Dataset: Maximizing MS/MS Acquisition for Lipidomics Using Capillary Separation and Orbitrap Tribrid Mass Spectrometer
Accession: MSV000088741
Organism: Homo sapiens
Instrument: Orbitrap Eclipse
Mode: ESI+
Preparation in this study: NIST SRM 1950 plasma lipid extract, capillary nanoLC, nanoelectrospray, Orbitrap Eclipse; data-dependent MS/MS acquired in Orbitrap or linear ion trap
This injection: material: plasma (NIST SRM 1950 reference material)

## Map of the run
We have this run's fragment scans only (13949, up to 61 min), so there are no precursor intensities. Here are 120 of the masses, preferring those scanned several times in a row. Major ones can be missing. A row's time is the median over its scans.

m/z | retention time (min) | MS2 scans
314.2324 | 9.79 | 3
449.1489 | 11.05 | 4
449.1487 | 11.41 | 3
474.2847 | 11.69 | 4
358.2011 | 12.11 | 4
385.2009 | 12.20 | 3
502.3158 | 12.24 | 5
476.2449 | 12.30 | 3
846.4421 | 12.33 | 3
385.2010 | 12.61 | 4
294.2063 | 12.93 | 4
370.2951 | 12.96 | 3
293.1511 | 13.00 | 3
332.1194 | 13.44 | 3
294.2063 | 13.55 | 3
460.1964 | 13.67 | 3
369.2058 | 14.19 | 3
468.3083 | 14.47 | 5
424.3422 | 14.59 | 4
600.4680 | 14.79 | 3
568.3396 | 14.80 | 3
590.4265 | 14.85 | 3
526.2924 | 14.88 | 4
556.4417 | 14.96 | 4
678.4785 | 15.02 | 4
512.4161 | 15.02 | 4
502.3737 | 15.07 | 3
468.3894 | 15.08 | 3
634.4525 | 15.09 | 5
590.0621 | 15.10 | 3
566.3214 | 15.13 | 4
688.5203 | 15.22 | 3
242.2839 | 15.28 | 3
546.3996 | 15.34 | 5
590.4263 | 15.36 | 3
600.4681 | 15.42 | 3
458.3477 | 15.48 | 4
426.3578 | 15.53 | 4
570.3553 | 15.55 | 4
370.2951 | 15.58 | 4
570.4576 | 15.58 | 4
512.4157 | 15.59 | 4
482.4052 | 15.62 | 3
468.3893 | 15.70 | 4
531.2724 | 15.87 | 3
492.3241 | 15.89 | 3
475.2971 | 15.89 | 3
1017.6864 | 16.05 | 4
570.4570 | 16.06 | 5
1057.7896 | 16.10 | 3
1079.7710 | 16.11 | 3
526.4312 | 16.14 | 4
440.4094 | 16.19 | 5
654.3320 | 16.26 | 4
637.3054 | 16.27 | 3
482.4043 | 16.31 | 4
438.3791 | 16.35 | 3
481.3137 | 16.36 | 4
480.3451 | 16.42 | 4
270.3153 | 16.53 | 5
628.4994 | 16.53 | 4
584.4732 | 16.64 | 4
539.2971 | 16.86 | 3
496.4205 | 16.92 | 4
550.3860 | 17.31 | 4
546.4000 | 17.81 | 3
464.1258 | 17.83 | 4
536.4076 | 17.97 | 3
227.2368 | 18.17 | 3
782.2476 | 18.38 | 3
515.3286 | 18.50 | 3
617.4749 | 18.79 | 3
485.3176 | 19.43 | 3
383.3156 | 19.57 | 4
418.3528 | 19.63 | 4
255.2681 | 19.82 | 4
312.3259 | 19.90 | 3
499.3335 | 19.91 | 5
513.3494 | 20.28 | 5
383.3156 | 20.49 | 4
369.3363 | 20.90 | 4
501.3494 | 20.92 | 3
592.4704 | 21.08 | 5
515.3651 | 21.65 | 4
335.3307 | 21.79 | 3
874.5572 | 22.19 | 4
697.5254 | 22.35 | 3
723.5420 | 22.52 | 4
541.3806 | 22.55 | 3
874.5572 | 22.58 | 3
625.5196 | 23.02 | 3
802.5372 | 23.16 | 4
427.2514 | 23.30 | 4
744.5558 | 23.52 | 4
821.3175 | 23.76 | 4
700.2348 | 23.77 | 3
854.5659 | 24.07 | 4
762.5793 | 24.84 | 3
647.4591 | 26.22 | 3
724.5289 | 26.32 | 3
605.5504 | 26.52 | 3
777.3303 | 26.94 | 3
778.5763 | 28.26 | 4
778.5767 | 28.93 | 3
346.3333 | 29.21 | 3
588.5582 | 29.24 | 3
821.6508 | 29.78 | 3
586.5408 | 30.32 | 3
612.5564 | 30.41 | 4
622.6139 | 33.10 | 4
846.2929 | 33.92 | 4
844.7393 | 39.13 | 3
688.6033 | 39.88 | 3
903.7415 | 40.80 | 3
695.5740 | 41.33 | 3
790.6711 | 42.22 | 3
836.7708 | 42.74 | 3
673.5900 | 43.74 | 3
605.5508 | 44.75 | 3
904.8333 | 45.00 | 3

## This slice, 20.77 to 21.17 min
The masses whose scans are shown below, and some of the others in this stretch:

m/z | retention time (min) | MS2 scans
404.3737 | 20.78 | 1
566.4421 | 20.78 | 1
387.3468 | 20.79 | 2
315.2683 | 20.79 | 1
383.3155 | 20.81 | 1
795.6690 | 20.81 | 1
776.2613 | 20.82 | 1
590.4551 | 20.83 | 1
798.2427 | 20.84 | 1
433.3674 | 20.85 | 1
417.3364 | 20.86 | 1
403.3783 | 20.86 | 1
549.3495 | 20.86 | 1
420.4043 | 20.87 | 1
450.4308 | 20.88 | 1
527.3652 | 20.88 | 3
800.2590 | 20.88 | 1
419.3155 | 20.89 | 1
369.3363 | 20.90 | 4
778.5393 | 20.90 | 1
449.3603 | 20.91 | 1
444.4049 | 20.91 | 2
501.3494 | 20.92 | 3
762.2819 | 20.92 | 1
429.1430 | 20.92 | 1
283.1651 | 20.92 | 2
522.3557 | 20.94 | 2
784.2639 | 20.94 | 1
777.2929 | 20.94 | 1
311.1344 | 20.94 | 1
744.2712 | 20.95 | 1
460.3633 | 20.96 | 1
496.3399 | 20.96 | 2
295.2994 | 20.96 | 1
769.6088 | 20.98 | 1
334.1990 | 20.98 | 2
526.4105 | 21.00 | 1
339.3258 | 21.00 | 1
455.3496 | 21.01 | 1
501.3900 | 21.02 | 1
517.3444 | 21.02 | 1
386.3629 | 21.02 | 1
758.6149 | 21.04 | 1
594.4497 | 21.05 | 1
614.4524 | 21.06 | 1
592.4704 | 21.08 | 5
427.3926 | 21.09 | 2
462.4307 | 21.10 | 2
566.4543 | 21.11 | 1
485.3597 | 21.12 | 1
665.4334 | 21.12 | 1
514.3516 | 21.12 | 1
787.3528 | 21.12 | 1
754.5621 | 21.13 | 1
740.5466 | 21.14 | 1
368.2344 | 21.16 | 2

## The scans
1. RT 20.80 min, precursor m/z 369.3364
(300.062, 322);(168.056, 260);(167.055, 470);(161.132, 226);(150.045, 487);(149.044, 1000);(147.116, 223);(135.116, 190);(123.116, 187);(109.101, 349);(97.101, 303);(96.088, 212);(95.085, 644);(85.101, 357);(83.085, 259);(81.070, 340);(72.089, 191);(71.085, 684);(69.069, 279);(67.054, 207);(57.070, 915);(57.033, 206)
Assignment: C23H45O3+; most likely C23H44O3 as [M+H]+. No structure assigned.
Fragment ions: 57.033: C3H5O+; 57.070: C4H9+; 67.054: C5H7+; 69.069: C5H9+; 71.085: C5H11+; 81.070: C6H9+; 83.085: C6H11+; 85.101: C6H13+; 95.085: C7H11+; 97.101: C7H13+; 109.101: C8H13+; 123.116: C9H15+; 135.116: C10H15+; 147.116: C11H15+; 161.132: C12H17+

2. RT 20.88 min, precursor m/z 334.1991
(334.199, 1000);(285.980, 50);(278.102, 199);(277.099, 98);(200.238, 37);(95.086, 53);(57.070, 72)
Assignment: Tentative composition C17H29NNaO4+. This ion alone may not settle the call.

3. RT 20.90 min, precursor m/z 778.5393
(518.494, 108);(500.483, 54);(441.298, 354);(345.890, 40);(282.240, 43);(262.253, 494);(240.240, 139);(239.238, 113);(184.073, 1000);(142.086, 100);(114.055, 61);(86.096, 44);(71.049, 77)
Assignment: PC 36:6, C44H76NO8P, [M+H]+; phosphatidylcholine by its class-specific fragments.
Fragment ions: 71.049: C4H7O+; 86.096: C5H12N+; 114.055: C5H8NO2+; 142.086: C7H12NO2+; 184.073: C5H15NO4P+; 262.253: C18H32N+; 441.298: C28H41O4+

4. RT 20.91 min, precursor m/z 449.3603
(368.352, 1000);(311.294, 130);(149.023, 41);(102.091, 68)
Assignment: Ion formula C26H50NaO4+; adduct and structure open. This ion alone may not settle the call. Much of the strong signal is not assigned to this ion.

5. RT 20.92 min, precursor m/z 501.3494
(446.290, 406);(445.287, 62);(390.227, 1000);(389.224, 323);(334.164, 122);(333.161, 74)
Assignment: Ion formula C31H50O3P+; adduct and structure open. A better scan would help confirm this. Much of the strong signal is not assigned to this ion.

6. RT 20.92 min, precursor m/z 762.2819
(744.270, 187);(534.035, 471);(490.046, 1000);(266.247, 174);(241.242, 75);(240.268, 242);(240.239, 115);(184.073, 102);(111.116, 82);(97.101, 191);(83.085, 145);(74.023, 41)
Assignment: Tentative composition C33H48NO19+. A better scan would help confirm this.
Fragment ions: 83.085: C6H11+; 97.101: C7H13+; 111.116: C8H15+; 240.268: C16H34N+; 266.247: C17H32NO+; 490.046: C17H16NO16+; 534.035: C18H16NO18+; 744.270: C33H46NO18+ (H2O lost)

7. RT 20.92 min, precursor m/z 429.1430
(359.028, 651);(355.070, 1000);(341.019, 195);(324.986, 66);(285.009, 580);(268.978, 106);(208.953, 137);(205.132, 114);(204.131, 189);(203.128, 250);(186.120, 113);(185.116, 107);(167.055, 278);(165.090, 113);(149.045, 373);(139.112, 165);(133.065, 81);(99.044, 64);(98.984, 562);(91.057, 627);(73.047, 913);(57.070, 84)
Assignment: Reads as siloxane background ion.

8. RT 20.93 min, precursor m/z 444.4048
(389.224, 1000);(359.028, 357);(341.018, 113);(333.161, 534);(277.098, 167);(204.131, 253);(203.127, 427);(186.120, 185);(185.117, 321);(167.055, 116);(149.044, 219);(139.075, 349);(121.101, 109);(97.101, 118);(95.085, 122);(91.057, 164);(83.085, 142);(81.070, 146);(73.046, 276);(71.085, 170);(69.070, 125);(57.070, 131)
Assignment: Ion formula C26H54NO4+; adduct and structure open. A better scan would help confirm this. Much of the strong signal is not assigned to this ion.

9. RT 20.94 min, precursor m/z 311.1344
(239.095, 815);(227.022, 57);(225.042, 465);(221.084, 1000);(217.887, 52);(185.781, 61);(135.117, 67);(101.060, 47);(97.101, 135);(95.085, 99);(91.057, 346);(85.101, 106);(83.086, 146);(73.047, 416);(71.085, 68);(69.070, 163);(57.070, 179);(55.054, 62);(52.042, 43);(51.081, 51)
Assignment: Reads as siloxane background ion.

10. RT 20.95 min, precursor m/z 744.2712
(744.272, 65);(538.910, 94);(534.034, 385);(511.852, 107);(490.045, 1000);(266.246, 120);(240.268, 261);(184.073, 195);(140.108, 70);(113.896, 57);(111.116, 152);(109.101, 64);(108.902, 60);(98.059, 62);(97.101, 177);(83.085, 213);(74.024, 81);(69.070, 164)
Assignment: Tentative composition C33H46NO18+. A better scan would help confirm this.
Fragment ions: 69.070: C5H9+; 83.085: C6H11+; 97.101: C7H13+; 109.101: C8H13+; 111.116: C8H15+; 240.268: C16H34N+; 490.045: C17H16NO16+; 534.034: C18H16NO18+; 744.272: C33H46NO18+ (precursor)

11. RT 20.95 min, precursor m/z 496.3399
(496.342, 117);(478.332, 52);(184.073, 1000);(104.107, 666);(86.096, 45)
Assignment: Lipid: LPC 16:0 (C24H50NO7P, [M+H]+). The spectrum gives chain length, not branching or attachment site.
Fragment ions: 86.096: C5H12N+; 104.107: C5H14NO+; 184.073: C5H15NO4P+; 496.342: C24H51NO7P+ (precursor)

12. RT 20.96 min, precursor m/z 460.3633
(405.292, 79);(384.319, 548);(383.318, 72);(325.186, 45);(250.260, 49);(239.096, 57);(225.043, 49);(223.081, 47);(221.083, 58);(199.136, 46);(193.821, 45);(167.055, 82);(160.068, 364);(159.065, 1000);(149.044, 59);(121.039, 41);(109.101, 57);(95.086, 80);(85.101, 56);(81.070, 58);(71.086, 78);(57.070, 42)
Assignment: C25H50NO6+; most likely C25H46O6 as [M+NH4]+. No structure assigned. Likely class: Glycerolipids.
Fragment ions: 57.070: C4H9+; 71.086: C5H11+; 81.070: C6H9+; 85.101: C6H13+; 95.086: C7H11+; 109.101: C8H13+; 149.044: C5H9O5+; 159.065: C7H11O4+; 167.055: C5H11O6+

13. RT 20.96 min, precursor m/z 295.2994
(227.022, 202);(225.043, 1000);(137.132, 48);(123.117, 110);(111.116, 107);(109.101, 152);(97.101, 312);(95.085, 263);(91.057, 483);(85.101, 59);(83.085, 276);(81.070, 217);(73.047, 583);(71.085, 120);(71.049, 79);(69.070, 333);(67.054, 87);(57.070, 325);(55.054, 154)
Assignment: C20H39O+; most likely C20H38O as [M+H]+. No structure assigned.
Fragment ions: 55.054: C4H7+; 57.070: C4H9+; 67.054: C5H7+; 69.070: C5H9+; 71.049: C4H7O+; 71.085: C5H11+; 81.070: C6H9+; 83.085: C6H11+; 85.101: C6H13+; 95.085: C7H11+; 97.101: C7H13+ (C13H26O lost); 109.101: C8H13+ (C12H26O lost); 111.116: C8H15+ (C12H24O lost); 123.117: C9H15+ (C11H24O lost); 137.132: C10H17+ (C10H22O lost)

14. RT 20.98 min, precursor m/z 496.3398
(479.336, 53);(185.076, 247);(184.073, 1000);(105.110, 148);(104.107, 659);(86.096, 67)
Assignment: Lipid: LPC 16:0 (C24H50NO7P, [M+H]+).
Fragment ions: 86.096: C5H12N+; 104.107: C5H14NO+; 184.073: C5H15NO4P+

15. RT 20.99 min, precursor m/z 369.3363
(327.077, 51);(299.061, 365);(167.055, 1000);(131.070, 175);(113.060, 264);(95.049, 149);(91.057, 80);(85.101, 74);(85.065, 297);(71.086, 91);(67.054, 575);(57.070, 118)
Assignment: Reads as siloxane background ion.

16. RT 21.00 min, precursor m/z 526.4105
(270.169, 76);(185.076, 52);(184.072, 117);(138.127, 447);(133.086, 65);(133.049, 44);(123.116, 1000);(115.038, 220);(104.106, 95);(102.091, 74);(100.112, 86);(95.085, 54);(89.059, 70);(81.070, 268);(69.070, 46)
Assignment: Tentative composition C30H56NO6+.
Fragment ions: 69.070: C5H9+; 81.070: C6H9+; 95.085: C7H11+; 100.112: C6H14N+; 102.091: C5H12NO+; 104.106: C5H14NO+; 115.038: C5H7O3+; 123.116: C9H15+; 133.049: C5H9O4+; 138.127: C9H16N+; 270.169: C14H24NO4+

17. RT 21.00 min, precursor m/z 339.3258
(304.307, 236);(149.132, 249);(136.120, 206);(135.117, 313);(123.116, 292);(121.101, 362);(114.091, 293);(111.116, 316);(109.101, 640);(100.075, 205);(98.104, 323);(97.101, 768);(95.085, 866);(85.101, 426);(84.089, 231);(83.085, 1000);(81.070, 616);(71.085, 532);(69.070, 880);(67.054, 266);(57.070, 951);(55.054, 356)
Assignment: Tentative composition C22H43O2+.
Fragment ions: 55.054: C4H7+; 57.070: C4H9+; 67.054: C5H7+; 69.070: C5H9+; 71.085: C5H11+; 81.070: C6H9+; 83.085: C6H11+; 85.101: C6H13+; 95.085: C7H11+; 97.101: C7H13+; 109.101: C8H13+; 111.116: C8H15+; 121.101: C9H13+; 123.116: C9H15+; 135.117: C10H15+; 149.132: C11H17+

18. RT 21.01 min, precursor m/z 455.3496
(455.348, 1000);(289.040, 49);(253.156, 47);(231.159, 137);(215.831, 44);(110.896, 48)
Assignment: Tentative composition C28H48NaO3+. This ion alone may not settle the call.

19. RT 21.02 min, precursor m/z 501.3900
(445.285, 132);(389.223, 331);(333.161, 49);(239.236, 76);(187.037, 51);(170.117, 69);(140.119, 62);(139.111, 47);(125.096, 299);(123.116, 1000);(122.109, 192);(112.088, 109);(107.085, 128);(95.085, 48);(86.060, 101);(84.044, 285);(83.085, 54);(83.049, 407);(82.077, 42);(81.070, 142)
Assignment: Ion formula C27H53N2O6+; adduct and structure open. This ion alone may not settle the call.
Fragment ions: 81.070: C6H9+; 83.049: C5H7O+; 83.085: C6H11+; 84.044: C4H6NO+; 86.060: C4H8NO+; 95.085: C7H11+; 107.085: C8H11+; 123.116: C9H15+; 125.096: C8H13O+; 139.111: C9H15O+; 170.117: C9H16NO2+; 239.236: C16H31O+

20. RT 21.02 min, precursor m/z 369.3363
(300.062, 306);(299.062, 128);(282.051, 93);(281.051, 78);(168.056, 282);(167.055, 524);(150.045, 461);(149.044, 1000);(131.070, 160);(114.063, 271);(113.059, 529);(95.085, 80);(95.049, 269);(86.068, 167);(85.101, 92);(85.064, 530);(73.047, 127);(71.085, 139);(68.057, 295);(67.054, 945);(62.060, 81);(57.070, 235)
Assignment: Tentative composition C23H45O3+. Much of the strong signal is not assigned to this ion.

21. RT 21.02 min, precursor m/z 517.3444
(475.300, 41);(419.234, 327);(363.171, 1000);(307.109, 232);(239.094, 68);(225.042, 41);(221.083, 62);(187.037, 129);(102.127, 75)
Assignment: Tentative composition C31H50O4P+.
Fragment ions: 307.109: C16H20O4P+; 363.171: C20H28O4P+ (C11H22 lost); 419.234: C24H36O4P+ (C7H14 lost)
Candidates for C31H49O4P [M+H]+, with the chance of each: 12% CC(C)OP(=O)(Oc1ccc(C(C)(C)C)cc1C(C)(C)C)Oc1ccc(C(C)(C)C)cc1C(C)(C)C (in silico); 88% other

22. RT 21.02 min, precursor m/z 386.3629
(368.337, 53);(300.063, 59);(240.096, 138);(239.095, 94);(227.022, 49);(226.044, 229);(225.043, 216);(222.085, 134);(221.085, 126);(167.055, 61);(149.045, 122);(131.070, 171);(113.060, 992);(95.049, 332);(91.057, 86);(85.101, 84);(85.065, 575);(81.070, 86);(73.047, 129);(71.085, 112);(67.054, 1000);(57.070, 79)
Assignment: C23H48NO3+; most likely C23H44O3 as [M+NH4]+. No structure assigned.
Fragment ions: 57.070: C4H9+; 67.054: C5H7+; 71.085: C5H11+; 81.070: C6H9+; 85.065: C5H9O+; 85.101: C6H13+; 95.049: C6H7O+; 113.060: C6H9O2+; 131.070: C6H11O3+

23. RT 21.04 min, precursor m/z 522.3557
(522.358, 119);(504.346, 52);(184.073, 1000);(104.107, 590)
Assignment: Level 3: LPC 18:1 | C26H52NO7P | [M+H]+. Double-bond position and branching are not determined.
Fragment ions: 104.107: C5H14NO+; 184.073: C5H15NO4P+; 522.358: C26H53NO7P+ (precursor)

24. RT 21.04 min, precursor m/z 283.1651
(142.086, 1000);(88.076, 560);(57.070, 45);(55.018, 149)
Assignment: Tentative composition C14H23N2O4+.
Fragment ions: 55.018: C3H3O+; 57.070: C4H9+; 88.076: C4H10NO+ (C10H13NO3 lost); 142.086: C7H12NO2+ (C7H11NO2 lost)

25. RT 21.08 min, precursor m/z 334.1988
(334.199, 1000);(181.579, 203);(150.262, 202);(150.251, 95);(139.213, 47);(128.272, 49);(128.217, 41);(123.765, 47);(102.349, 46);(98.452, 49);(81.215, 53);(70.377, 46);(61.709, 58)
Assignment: Tentative composition C17H29NNaO4+. This ion alone may not settle the call.

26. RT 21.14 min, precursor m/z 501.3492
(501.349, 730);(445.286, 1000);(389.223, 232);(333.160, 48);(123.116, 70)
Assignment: C31H50O3P+; most likely C31H49O3P as [M+H]+. No structure assigned. Likely class: Benzene and substituted derivatives.
Fragment ions: 123.116: C9H15+; 333.160: C19H26O3P+ (C12H24 lost); 389.223: C23H34O3P+ (C8H16 lost); 445.286: C27H42O3P+ (C4H8 lost); 501.349: C31H50O3P+ (precursor)

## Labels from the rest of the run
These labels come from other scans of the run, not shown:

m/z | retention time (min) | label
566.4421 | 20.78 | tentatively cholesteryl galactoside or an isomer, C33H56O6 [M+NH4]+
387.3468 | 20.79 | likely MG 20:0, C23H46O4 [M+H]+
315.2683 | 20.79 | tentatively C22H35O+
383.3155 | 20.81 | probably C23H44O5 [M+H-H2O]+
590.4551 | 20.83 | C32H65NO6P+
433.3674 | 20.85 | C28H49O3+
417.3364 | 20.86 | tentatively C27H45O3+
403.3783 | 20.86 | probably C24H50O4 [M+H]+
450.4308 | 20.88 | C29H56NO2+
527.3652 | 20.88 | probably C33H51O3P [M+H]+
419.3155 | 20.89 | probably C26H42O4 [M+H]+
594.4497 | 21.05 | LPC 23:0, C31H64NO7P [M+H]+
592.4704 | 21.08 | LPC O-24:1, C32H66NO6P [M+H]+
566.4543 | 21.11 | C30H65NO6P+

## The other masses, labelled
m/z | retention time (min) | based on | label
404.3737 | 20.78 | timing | probably [M+NH4]+ of the molecule that gives 387.3468 (likely MG 20:0)
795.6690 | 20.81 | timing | probably [2M+Na]+ of the molecule that gives 387.3468 (likely MG 20:0)
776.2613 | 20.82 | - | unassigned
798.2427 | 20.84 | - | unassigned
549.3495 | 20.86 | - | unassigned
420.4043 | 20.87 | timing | probably [M+NH4]+ of the molecule that gives 403.3783 (C24H50O4)
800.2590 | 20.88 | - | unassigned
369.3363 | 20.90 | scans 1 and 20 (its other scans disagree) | probably C23H44O3 [M+H]+
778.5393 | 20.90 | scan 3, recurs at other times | PC 36:6, C44H76NO8P [M+H]+ (perhaps background, or a peak's tail)
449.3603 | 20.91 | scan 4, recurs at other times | probably C26H50NaO4+ (the spectrum may be mixed) (perhaps background, or a peak's tail)
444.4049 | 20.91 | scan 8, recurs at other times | probably C26H54NO4+ (the spectrum may be mixed) (perhaps background, or a peak's tail)
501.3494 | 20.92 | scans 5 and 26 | probably C31H49O3P [M+H]+
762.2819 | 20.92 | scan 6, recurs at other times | tentatively C33H48NO19+ (perhaps background, or a peak's tail)
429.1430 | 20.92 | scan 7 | probably a siloxane background ion
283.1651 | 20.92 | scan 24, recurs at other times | tentatively C14H23N2O4+ (perhaps background, or a peak's tail)
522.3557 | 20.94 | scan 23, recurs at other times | LPC 18:1, C26H52NO7P [M+H]+ (perhaps background, or a peak's tail)
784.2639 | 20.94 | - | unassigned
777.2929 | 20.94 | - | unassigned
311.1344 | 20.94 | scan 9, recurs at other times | probably a siloxane background ion (perhaps background, or a peak's tail)
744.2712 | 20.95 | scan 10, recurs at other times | tentatively C33H46NO18+ (perhaps background, or a peak's tail)
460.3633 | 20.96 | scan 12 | probably C25H46O6 [M+NH4]+
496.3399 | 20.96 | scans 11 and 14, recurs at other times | LPC 16:0, C24H50NO7P [M+H]+ (perhaps background, or a peak's tail)
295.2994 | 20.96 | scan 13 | probably C20H38O [M+H]+
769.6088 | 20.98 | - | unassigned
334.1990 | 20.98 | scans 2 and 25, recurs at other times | tentatively C17H29NNaO4+ (perhaps background, or a peak's tail)
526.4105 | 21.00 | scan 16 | tentatively C30H56NO6+
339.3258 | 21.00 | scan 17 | tentatively C22H43O2+
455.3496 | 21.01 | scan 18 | tentatively C28H48NaO3+
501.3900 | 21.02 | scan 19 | probably C27H53N2O6+
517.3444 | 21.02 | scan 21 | tentatively C31H50O4P+
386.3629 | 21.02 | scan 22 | probably C23H44O3 [M+NH4]+
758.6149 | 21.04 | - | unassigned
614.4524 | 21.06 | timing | probably [M+Na]+ of the molecule that gives 592.4704 (LPC O-24:1)
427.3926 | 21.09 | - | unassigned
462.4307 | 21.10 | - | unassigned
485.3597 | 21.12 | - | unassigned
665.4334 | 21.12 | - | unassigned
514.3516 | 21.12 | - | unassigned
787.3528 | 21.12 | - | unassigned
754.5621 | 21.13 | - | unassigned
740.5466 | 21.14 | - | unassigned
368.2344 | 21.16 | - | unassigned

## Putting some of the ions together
- At 20.79 min, 3 masses probably come from one molecule, likely MG 20:0 (C23H46O4): 387.3468 [M+H]+, 404.3737 [M+NH4]+ and 795.6690 [2M+Na]+.
- At 20.86 min, 2 masses probably come from one molecule, C24H50O4: 403.3783 [M+H]+ and 420.4043 [M+NH4]+.
- At 21.08 min, 2 masses probably come from one molecule, LPC O-24:1 (C32H66NO6P): 592.4704 [M+H]+ and 614.4524 [M+Na]+.